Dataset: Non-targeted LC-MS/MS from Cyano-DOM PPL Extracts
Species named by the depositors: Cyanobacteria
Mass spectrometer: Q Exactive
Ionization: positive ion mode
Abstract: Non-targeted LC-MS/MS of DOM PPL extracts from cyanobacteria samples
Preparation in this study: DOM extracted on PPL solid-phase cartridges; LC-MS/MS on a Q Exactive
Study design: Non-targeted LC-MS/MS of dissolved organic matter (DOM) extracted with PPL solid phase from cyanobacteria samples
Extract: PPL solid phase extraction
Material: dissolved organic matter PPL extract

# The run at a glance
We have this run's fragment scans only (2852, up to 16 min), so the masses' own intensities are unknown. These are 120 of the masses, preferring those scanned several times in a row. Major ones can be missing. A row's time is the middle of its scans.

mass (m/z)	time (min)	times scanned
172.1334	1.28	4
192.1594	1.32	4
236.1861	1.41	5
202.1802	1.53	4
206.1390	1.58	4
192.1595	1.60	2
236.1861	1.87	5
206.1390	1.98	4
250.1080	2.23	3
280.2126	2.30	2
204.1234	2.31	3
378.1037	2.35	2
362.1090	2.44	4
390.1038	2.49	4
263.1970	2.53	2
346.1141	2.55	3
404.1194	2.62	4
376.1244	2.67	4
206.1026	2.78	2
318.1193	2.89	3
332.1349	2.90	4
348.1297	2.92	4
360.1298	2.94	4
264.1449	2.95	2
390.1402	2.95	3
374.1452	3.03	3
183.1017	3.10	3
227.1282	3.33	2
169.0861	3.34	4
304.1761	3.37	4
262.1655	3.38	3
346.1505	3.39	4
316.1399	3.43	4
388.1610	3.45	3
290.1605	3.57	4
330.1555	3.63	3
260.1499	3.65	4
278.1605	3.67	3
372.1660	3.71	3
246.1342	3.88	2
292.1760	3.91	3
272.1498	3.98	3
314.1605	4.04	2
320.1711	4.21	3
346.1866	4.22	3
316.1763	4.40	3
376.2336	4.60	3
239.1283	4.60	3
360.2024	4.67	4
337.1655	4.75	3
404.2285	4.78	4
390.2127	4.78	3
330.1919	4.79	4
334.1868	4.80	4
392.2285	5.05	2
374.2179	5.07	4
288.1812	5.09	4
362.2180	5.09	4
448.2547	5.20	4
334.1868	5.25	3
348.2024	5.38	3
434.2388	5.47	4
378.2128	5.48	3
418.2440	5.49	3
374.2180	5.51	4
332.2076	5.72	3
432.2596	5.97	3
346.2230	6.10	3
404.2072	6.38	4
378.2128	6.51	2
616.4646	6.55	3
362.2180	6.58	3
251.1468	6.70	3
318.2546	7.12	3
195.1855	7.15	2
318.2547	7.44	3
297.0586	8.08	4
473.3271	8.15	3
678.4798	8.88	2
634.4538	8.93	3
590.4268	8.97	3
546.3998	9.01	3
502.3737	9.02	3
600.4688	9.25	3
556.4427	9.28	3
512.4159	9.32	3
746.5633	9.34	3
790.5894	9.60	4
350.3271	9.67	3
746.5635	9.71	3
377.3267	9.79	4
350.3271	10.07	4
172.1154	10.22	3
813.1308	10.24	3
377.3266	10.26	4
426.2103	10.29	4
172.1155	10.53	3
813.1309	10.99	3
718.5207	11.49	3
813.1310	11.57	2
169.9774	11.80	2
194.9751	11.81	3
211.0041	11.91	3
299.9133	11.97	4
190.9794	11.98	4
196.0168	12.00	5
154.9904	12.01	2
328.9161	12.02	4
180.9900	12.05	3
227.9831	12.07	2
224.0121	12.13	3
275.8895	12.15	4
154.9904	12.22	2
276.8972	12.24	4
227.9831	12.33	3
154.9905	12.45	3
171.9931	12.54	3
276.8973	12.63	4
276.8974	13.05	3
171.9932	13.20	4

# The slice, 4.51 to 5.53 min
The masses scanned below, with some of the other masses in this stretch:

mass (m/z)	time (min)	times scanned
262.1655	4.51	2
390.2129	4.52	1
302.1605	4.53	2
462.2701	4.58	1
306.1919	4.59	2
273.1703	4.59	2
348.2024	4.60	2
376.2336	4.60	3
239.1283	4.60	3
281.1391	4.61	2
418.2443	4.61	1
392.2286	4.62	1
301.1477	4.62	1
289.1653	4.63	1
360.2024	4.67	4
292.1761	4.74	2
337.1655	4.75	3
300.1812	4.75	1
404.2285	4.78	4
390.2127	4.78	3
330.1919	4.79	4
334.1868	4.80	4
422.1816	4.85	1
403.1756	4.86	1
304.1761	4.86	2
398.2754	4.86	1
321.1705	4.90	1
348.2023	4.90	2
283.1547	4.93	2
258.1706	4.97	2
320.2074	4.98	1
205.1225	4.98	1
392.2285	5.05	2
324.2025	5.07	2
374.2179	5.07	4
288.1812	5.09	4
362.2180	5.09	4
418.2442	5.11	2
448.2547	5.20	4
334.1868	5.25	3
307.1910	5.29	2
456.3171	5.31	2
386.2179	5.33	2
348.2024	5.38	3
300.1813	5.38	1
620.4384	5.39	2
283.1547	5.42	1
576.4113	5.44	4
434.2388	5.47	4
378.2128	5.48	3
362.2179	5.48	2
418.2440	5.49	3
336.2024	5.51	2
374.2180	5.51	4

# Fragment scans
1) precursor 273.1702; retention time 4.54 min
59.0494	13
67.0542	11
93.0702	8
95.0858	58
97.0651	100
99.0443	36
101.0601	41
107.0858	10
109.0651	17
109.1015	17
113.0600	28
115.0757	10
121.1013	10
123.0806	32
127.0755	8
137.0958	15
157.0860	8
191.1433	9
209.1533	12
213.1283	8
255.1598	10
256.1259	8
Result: Ion C14H25O5+, likely [M+H]+ of C14H24O5; structure open. (p = 0.86).
Fragment ions:
  59.0494 C3H7O+
  67.0542 C5H7+
  93.0702 C7H9+ loss of C7H16O5
  95.0858 C7H11+ loss of C7H14O5
  97.0651 C6H9O+ loss of C8H16O4
  99.0443 C5H7O2+ loss of C9H18O3
  101.0601 C5H9O2+ loss of C9H16O3
  107.0858 C8H11+ loss of C6H14O5
  109.0651 C7H9O+ loss of C7H16O4
  109.1015 C8H13+ loss of C6H12O5
  113.0600 C6H9O2+ loss of C8H16O3
  115.0757 C6H11O2+ loss of C8H14O3
  121.1013 C9H13+ loss of C5H12O5
  123.0806 C8H11O+ loss of C6H14O4
  127.0755 C7H11O2+ loss of C7H14O3
  137.0958 C9H13O+ loss of C5H12O4
  157.0860 C8H13O3+ loss of C6H12O2
  191.1433 C13H19O+
  209.1533 C13H21O2+ loss of CH2O2 + H2O
  255.1598 C14H23O4+ loss of H2O

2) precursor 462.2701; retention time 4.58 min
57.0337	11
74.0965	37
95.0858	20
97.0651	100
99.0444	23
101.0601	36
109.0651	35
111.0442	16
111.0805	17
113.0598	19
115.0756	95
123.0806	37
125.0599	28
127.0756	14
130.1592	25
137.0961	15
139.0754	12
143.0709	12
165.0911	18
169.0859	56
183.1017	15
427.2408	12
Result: Ranked ion formulas (unconfirmed): C22H40NO9+, score 0.76; C26H40NO4S+, score 0.10. If C22H40NO9+: fragments: 183.1017 C10H15O3+, 169.0859 C9H13O3+, 165.0911 C10H13O2+, 143.0709 C7H11O3+, 139.0754 C8H11O2+, 137.0961 C9H13O+, 127.0756 C7H11O2+, 125.0599 C7H9O2+, 123.0806 C8H11O+, 115.0756 C6H11O2+, 113.0598 C6H9O2+, 111.0805 C7H11O+, 111.0442 C6H7O2+, 109.0651 C7H9O+, 101.0601 C5H9O2+, 99.0444 C5H7O2+, 97.0651 C6H9O+, 95.0858 C7H11+, 57.0337 C3H5O+.

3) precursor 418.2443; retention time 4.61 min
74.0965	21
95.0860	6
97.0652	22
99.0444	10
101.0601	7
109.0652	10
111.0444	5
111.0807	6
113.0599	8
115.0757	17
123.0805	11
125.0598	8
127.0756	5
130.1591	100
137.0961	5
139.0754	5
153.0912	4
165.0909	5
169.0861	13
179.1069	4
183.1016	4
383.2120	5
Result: Ion formula probably C20H36NO8+. (p = 0.80).
Fragment ions:
  95.0860 C7H11+
  97.0652 C6H9O+
  99.0444 C5H7O2+
  101.0601 C5H9O2+
  109.0652 C7H9O+
  111.0444 C6H7O2+
  111.0807 C7H11O+
  113.0599 C6H9O2+
  115.0757 C6H11O2+
  123.0805 C8H11O+
  125.0598 C7H9O2+
  127.0756 C7H11O2+
  137.0961 C9H13O+
  139.0754 C8H11O2+
  153.0912 C9H13O2+
  165.0909 C10H13O2+
  169.0861 C9H13O3+
  179.1069 C11H15O2+

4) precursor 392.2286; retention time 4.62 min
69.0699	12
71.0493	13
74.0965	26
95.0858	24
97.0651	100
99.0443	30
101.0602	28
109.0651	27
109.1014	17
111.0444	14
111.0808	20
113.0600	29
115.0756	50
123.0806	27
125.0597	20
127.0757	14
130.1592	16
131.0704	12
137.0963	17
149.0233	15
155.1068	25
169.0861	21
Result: Ion formula probably C18H34NO8+. (p = 0.64).
Fragment ions:
  69.0699 C5H9+
  71.0493 C4H7O+
  95.0858 C7H11+
  97.0651 C6H9O+
  99.0443 C5H7O2+
  101.0602 C5H9O2+
  109.0651 C7H9O+
  109.1014 C8H13+
  111.0444 C6H7O2+
  111.0808 C7H11O+
  113.0600 C6H9O2+
  115.0756 C6H11O2+
  123.0806 C8H11O+
  125.0597 C7H9O2+
  127.0757 C7H11O2+
  131.0704 C6H11O3+
  137.0963 C9H13O+
  149.0233 C8H5O3+
  155.1068 C9H15O2+
  169.0861 C9H13O3+

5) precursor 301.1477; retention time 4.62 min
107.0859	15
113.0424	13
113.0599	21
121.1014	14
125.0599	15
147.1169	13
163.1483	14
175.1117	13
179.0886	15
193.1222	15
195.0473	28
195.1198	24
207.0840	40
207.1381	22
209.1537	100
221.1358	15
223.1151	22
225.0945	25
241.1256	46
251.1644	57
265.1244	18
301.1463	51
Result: Precursor loses C2H4O2 to 241.1256. Ranked ion formulas (unconfirmed): C15H25O4S+, score 0.88. If C15H25O4S+: peaks explained: 251.1644 C15H23O3+, 241.1256 C13H21O2S+, 225.0945 C12H17O2S+, 223.1151 C13H19OS+, 209.1537 C13H21O2+, 207.1381 C13H19O2+, 207.0840 C12H15OS+, 195.1198 C12H19S+, 193.1222 C12H17O2+, 179.0886 C11H15S+, 175.1117 C12H15O+, 163.1483 C12H19+, 147.1169 C11H15+, 125.0599 C7H9O2+, 121.1014 C9H13+, 113.0599 C6H9O2+, 113.0424 C6H9S+, 107.0859 C8H11+.

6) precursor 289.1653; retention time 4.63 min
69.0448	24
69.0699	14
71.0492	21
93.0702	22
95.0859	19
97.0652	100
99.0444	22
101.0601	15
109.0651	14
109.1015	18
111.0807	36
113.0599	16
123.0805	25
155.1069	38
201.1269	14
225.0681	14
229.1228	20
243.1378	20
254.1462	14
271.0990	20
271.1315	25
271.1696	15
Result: Ion formula probably C14H25O6+. (p = 0.72).
Fragment ions:
  69.0699 C5H9+
  71.0492 C4H7O+
  93.0702 C7H9+ loss of C7H16O6
  95.0859 C7H11+ loss of C7H14O6
  97.0652 C6H9O+ loss of C8H16O5
  99.0444 C5H7O2+ loss of C9H18O4
  101.0601 C5H9O2+ loss of C9H16O4
  109.0651 C7H9O+ loss of C7H16O5
  109.1015 C8H13+ loss of C6H12O6
  111.0807 C7H11O+ loss of C7H14O5
  113.0599 C6H9O2+ loss of C8H16O4
  123.0805 C8H11O+ loss of C6H14O5
  155.1069 C9H15O2+ loss of C5H10O4

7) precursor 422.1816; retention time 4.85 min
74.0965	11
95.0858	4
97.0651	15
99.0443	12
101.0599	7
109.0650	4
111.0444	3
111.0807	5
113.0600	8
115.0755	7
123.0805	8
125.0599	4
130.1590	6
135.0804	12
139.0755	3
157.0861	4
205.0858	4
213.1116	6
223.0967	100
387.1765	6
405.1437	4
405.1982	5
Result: Ion formula probably C21H28NO8+. (p = 0.69).
Fragment ions:
  95.0858 C7H11+
  97.0651 C6H9O+
  99.0443 C5H7O2+
  101.0599 C5H9O2+
  109.0650 C7H9O+
  111.0807 C7H11O+
  113.0600 C6H9O2+
  115.0755 C6H11O2+
  123.0805 C8H11O+
  125.0599 C7H9O2+
  135.0804 C9H11O+
  213.1116 C11H17O4+
  223.0967 C12H15O4+ loss of C9H13NO4

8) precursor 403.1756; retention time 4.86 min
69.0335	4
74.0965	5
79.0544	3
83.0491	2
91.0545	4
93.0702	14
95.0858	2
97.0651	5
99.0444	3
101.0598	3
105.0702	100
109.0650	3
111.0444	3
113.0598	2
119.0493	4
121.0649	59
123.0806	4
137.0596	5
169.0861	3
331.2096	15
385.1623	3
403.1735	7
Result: Ion C22H27O7+, likely [M+H]+ of C22H26O7; structure open. (p = 0.83).
Fragment ions:
  69.0335 C4H5O+
  93.0702 C7H9+
  97.0651 C6H9O+
  105.0702 C8H9+
  119.0493 C8H7O+
  121.0649 C8H9O+
  137.0596 C8H9O2+
  403.1735 precursor

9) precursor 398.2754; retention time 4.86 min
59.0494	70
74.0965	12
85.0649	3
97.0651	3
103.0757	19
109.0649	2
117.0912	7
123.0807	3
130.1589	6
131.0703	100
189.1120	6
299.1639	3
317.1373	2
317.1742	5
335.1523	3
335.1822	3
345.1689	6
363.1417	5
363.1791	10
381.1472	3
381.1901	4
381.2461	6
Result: Ion C18H40NO8+, likely [M+NH4]+ of C18H36O8; structure open. (p = 0.95). Class: Organooxygen compounds.
Fragment ions:
  59.0494 C3H7O+
  103.0757 C5H11O2+
  117.0912 C6H13O2+
  131.0703 C6H11O3+
  189.1120 C9H17O4+
Chance of each structure for C18H36O8 [M+NH4]+:
  0.20 CC(O)COC(C)COC(C)COC(C)COC(C)COC(C)C(=O)O (in silico)
  0.03 CC(O)COC(C)COC(C)COC(C)C(=O)OC(C)COC(C)CO
  0.77 something else

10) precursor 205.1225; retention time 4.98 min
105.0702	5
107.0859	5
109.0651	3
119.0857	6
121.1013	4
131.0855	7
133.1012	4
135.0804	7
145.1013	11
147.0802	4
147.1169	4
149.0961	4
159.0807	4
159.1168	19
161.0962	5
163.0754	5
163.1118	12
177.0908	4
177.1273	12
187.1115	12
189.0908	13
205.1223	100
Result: The ion is C13H17O2+. (p = 1.00).
Fragment ions:
  105.0702 C8H9+ loss of C5H8O2
  107.0859 C8H11+ loss of C5H6O2
  109.0651 C7H9O+ loss of C6H8O
  119.0857 C9H11+ loss of C4H6O2
  121.1013 C9H13+ loss of C4H4O2
  131.0855 C10H11+ loss of C3H6O2
  133.1012 C10H13+ loss of C3H4O2
  135.0804 C9H11O+ loss of C4H6O
  145.1013 C11H13+ loss of C2H4O2
  147.0802 C10H11O+ loss of C3H6O
  147.1169 C11H15+ loss of C2H2O2
  149.0961 C10H13O+ loss of C3H4O
  159.0807 C11H11O+ loss of C2H6O
  159.1168 C12H15+ loss of CH2O2
  161.0962 C11H13O+ loss of C2H4O
  163.0754 C10H11O2+ loss of C3H6
  163.1118 C11H15O+ loss of C2H2O
  177.0908 C11H13O2+ loss of C2H4
  177.1273 C12H17O+ loss of CO
  187.1115 C13H15O+ loss of H2O
  189.0908 C12H13O2+ loss of CH4
  205.1223 precursor

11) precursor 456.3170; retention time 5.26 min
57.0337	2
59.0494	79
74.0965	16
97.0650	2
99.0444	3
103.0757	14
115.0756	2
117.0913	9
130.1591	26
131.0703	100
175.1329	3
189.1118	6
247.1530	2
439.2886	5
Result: The ion is C21H46NO9+. (p = 1.00).
Fragment ions:
  59.0494 C3H7O+
  103.0757 C5H11O2+
  117.0913 C6H13O2+
  131.0703 C6H11O3+
  189.1118 C9H17O4+
  439.2886 C21H43O9+ loss of NH3

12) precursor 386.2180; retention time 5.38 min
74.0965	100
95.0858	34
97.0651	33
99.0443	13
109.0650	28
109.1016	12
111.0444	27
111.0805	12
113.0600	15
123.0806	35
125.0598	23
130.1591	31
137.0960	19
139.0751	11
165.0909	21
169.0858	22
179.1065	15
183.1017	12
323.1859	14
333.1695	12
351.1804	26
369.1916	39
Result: The ion is C19H32NO7+. (p = 0.98).
Fragment ions:
  95.0858 C7H11+
  97.0651 C6H9O+
  99.0443 C5H7O2+
  109.0650 C7H9O+
  109.1016 C8H13+
  111.0444 C6H7O2+
  111.0805 C7H11O+
  113.0600 C6H9O2+
  123.0806 C8H11O+
  125.0598 C7H9O2+
  137.0960 C9H13O+
  139.0751 C8H11O2+
  165.0909 C10H13O2+
  169.0858 C9H13O3+
  179.1065 C11H15O2+
  183.1017 C10H15O3+
  323.1859 C18H27O5+ loss of CH5NO2
  333.1695 C19H25O5+ loss of 2 H2O + NH3
  351.1804 C19H27O6+ loss of H2O + NH3
  369.1916 C19H29O7+ loss of NH3

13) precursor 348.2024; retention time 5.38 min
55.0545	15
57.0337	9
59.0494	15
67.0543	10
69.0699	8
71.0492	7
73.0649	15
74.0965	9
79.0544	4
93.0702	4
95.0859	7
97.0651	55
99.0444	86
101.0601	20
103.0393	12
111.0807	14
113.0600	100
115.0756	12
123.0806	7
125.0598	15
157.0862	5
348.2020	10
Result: Ion C16H30NO7+, likely [M+NH4]+ of C16H26O7; structure open. (p = 0.92).
Fragment ions:
  55.0545 C4H7+
  57.0337 C3H5O+
  59.0494 C3H7O+
  67.0543 C5H7+
  69.0699 C5H9+
  71.0492 C4H7O+
  73.0649 C4H9O+
  79.0544 C6H7+
  93.0702 C7H9+
  95.0859 C7H11+
  97.0651 C6H9O+
  99.0444 C5H7O2+
  101.0601 C5H9O2+
  103.0393 C4H7O3+
  111.0807 C7H11O+
  113.0600 C6H9O2+
  115.0756 C6H11O2+
  123.0806 C8H11O+
  125.0598 C7H9O2+
  157.0862 C8H13O3+ loss of C8H17NO4
  348.2020 precursor

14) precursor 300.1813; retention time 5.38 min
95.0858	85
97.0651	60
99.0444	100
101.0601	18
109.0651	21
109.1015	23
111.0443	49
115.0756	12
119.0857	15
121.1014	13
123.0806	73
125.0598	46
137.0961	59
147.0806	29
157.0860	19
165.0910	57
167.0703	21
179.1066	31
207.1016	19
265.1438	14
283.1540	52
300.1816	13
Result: Ion C15H26NO5+, likely [M+NH4]+ of C15H22O5; structure open. (p = 0.92).
Fragment ions:
  95.0858 C7H11+
  97.0651 C6H9O+
  99.0444 C5H7O2+
  101.0601 C5H9O2+ loss of C10H17NO3
  109.0651 C7H9O+ loss of C8H17NO4
  109.1015 C8H13+ loss of C7H13NO5
  111.0443 C6H7O2+ loss of C9H19NO3
  115.0756 C6H11O2+ loss of C9H15NO3
  119.0857 C9H11+ loss of C6H15NO5
  121.1014 C9H13+ loss of C6H13NO5
  123.0806 C8H11O+ loss of C7H15NO4
  125.0598 C7H9O2+ loss of C8H17NO3
  137.0961 C9H13O+ loss of C6H13NO4
  147.0806 C10H11O+
  157.0860 C8H13O3+ loss of C7H13NO2
  165.0910 C10H13O2+ loss of C5H13NO3
  167.0703 C9H11O3+ loss of C6H15NO2
  179.1066 C11H15O2+ loss of C4H11NO3
  207.1016 C12H15O3+
  265.1438 C15H21O4+ loss of H2O + NH3
  283.1540 C15H23O5+ loss of NH3
  300.1816 precursor

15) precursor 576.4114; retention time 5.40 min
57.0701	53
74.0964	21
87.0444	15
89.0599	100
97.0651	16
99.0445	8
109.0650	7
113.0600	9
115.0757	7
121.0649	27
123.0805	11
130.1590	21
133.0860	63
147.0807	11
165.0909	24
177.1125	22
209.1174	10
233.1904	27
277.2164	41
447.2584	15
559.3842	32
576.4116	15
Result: The ion is C30H58NO9+. (p = 1.00).
Fragment ions:
  57.0701 C4H9+
  87.0444 C4H7O2+
  89.0599 C4H9O2+
  97.0651 C6H9O+
  99.0445 C5H7O2+
  109.0650 C7H9O+
  113.0600 C6H9O2+
  115.0757 C6H11O2+
  121.0649 C8H9O+
  123.0805 C8H11O+
  133.0860 C6H13O3+
  147.0807 C10H11O+
  165.0909 C10H13O2+
  177.1125 C8H17O4+
  209.1174 C12H17O3+
  233.1904 C16H25O+
  277.2164 C18H29O2+
  447.2584 C22H39O9+ loss of C8H19N
  559.3842 C30H55O9+ loss of NH3
  576.4116 precursor

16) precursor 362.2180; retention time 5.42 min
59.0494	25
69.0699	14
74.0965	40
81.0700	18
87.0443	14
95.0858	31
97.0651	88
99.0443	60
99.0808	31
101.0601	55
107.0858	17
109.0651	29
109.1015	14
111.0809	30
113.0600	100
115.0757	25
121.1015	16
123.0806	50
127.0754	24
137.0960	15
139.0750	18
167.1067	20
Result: The ion is C17H32NO7+. (p = 0.98).
Fragment ions:
  59.0494 C3H7O+
  69.0699 C5H9+
  81.0700 C6H9+
  87.0443 C4H7O2+
  95.0858 C7H11+
  97.0651 C6H9O+
  99.0443 C5H7O2+
  99.0808 C6H11O+
  101.0601 C5H9O2+
  107.0858 C8H11+
  109.0651 C7H9O+
  109.1015 C8H13+
  111.0809 C7H11O+
  113.0600 C6H9O2+
  115.0757 C6H11O2+
  121.1015 C9H13+
  123.0806 C8H11O+
  127.0754 C7H11O2+
  137.0960 C9H13O+
  139.0750 C8H11O2+
  167.1067 C10H15O2+ loss of C7H17NO5

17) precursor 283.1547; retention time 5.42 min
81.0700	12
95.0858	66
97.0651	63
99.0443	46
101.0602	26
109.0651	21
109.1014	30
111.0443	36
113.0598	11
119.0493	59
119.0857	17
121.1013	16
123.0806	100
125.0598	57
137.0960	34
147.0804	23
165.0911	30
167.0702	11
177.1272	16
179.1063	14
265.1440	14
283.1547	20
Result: Appears at about the same time as scan 14, and the two masses fit one molecule, C15H22O5, as [M+NH4]+ there and [M+H]+ here. That would make the ion C15H23O5+.
Fragment ions:
  81.0700 C6H9+
  95.0858 C7H11+ loss of C8H12O5
  97.0651 C6H9O+ loss of C9H14O4
  99.0443 C5H7O2+ loss of C10H16O3
  101.0602 C5H9O2+ loss of C10H14O3
  109.0651 C7H9O+ loss of C8H14O4
  109.1014 C8H13+ loss of C7H10O5
  111.0443 C6H7O2+ loss of C9H16O3
  113.0598 C6H9O2+ loss of C9H14O3
  119.0493 C8H7O+ loss of C7H16O4
  119.0857 C9H11+ loss of C6H12O5
  121.1013 C9H13+ loss of C6H10O5
  123.0806 C8H11O+ loss of C7H12O4
  125.0598 C7H9O2+ loss of C8H14O3
  137.0960 C9H13O+ loss of C6H10O4
  147.0804 C10H11O+ loss of C5H12O4
  165.0911 C10H13O2+ loss of C5H10O3
  167.0702 C9H11O3+ loss of C6H12O2
  177.1272 C12H17O+ loss of C3H6O4
  179.1063 C11H15O2+ loss of C4H8O3
  265.1440 C15H21O4+ loss of H2O
  283.1547 precursor

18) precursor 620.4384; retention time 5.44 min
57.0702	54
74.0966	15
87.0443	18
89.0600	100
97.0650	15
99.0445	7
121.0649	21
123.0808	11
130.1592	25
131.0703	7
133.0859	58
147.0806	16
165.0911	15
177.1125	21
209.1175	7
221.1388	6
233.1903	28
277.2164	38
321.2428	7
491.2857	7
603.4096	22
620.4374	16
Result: The ion is C32H62NO10+. (p = 0.99).
Fragment ions:
  57.0702 C4H9+
  87.0443 C4H7O2+
  89.0600 C4H9O2+
  97.0650 C6H9O+
  99.0445 C5H7O2+
  121.0649 C8H9O+
  123.0808 C8H11O+
  131.0703 C6H11O3+
  133.0859 C6H13O3+
  147.0806 C10H11O+
  165.0911 C10H13O2+
  177.1125 C8H17O4+
  209.1175 C12H17O3+
  221.1388 C10H21O5+
  233.1903 C16H25O+
  277.2164 C18H29O2+
  321.2428 C20H33O3+
  491.2857 C24H43O10+ loss of C8H19N
  603.4096 C32H59O10+ loss of NH3
  620.4374 precursor

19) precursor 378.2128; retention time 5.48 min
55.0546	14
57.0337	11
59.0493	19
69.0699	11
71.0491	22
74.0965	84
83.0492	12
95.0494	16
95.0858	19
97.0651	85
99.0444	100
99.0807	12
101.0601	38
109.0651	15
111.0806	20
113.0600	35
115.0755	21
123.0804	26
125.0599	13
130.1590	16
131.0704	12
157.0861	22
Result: The ion is C17H32NO8+. (p = 0.91).
Fragment ions:
  55.0546 C4H7+
  57.0337 C3H5O+
  59.0493 C3H7O+
  69.0699 C5H9+
  71.0491 C4H7O+
  83.0492 C5H7O+
  95.0494 C6H7O+
  95.0858 C7H11+
  97.0651 C6H9O+
  99.0444 C5H7O2+
  99.0807 C6H11O+
  101.0601 C5H9O2+
  109.0651 C7H9O+
  111.0806 C7H11O+
  113.0600 C6H9O2+
  115.0755 C6H11O2+
  123.0804 C8H11O+
  125.0599 C7H9O2+
  131.0704 C6H11O3+
  157.0861 C8H13O3+

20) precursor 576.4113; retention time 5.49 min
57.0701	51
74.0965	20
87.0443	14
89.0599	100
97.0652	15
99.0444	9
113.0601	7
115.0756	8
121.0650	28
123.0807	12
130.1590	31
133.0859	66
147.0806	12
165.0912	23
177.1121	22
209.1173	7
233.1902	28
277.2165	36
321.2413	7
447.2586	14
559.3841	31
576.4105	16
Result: The ion is C30H58NO9+. (p = 1.00).
Fragment ions:
  57.0701 C4H9+
  87.0443 C4H7O2+
  89.0599 C4H9O2+
  97.0652 C6H9O+
  99.0444 C5H7O2+
  113.0601 C6H9O2+
  115.0756 C6H11O2+
  121.0650 C8H9O+
  123.0807 C8H11O+
  133.0859 C6H13O3+
  147.0806 C10H11O+
  165.0912 C10H13O2+
  177.1121 C8H17O4+
  209.1173 C12H17O3+
  233.1902 C16H25O+
  277.2165 C18H29O2+
  447.2586 C22H39O9+ loss of C8H19N
  559.3841 C30H55O9+ loss of NH3
  576.4105 precursor

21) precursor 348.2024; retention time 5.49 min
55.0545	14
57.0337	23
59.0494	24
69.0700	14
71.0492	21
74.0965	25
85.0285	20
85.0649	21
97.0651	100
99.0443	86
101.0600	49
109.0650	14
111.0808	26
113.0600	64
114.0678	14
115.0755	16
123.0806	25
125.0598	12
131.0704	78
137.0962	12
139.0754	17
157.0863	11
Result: The ion is C16H30NO7+. (p = 0.96).
Fragment ions:
  55.0545 C4H7+
  57.0337 C3H5O+
  59.0494 C3H7O+
  69.0700 C5H9+
  71.0492 C4H7O+
  85.0285 C4H5O2+
  85.0649 C5H9O+
  97.0651 C6H9O+
  99.0443 C5H7O2+
  101.0600 C5H9O2+
  109.0650 C7H9O+
  111.0808 C7H11O+
  113.0600 C6H9O2+
  115.0755 C6H11O2+
  123.0806 C8H11O+
  125.0598 C7H9O2+
  131.0704 C6H11O3+
  137.0962 C9H13O+
  139.0754 C8H11O2+
  157.0863 C8H13O3+ loss of C8H17NO4

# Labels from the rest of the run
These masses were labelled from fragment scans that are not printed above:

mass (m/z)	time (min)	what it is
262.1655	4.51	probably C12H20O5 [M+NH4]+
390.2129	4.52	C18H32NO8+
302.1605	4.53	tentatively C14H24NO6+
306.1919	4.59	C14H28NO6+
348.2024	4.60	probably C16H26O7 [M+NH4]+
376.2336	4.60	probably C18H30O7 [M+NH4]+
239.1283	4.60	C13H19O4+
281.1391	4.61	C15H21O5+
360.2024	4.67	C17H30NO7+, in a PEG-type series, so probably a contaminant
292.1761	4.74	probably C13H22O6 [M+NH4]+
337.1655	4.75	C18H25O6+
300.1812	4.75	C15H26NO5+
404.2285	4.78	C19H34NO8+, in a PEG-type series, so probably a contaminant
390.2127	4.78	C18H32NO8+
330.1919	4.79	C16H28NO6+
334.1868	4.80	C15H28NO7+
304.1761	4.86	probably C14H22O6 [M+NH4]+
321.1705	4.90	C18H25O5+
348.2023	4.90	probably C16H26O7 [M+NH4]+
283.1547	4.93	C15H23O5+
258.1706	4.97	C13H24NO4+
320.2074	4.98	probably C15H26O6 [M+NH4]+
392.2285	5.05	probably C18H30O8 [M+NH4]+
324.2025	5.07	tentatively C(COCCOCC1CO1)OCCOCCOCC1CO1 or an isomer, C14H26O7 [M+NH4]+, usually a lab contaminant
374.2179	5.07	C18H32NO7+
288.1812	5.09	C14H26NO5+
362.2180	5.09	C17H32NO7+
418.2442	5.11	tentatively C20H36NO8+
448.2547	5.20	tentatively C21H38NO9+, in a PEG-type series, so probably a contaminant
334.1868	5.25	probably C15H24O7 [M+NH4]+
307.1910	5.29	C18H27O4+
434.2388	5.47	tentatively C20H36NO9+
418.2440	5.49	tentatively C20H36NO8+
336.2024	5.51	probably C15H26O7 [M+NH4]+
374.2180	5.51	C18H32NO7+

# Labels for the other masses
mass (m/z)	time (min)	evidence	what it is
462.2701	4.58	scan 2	unlabelled
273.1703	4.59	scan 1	probably C14H24O5 [M+H]+
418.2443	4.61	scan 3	tentatively C20H36NO8+
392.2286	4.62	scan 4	tentatively C18H34NO8+
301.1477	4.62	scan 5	unlabelled
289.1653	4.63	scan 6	tentatively C14H25O6+
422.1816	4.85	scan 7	tentatively C21H28NO8+
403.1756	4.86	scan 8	probably C22H26O7 [M+H]+
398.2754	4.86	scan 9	probably C18H36O8 [M+NH4]+
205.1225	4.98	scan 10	C13H17O2+
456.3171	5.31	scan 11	C21H46NO9+
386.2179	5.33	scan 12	C19H32NO7+
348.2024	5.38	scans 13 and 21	probably C16H26O7 [M+NH4]+
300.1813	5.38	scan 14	probably C15H22O5 [M+NH4]+
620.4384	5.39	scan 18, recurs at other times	C32H62NO10+ (perhaps background, or a peak's tail)
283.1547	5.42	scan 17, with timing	probably [M+H]+ of the molecule that gives 300.1813 (C15H22O5)
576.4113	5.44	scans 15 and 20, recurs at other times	C30H58NO9+ (perhaps background, or a peak's tail)
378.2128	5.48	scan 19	C17H32NO8+
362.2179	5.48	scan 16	C17H32NO7+

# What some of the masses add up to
- At 5.38 min, 2 masses probably come from one molecule, C15H22O5: 300.1813 [M+NH4]+ and 283.1547 [M+H]+.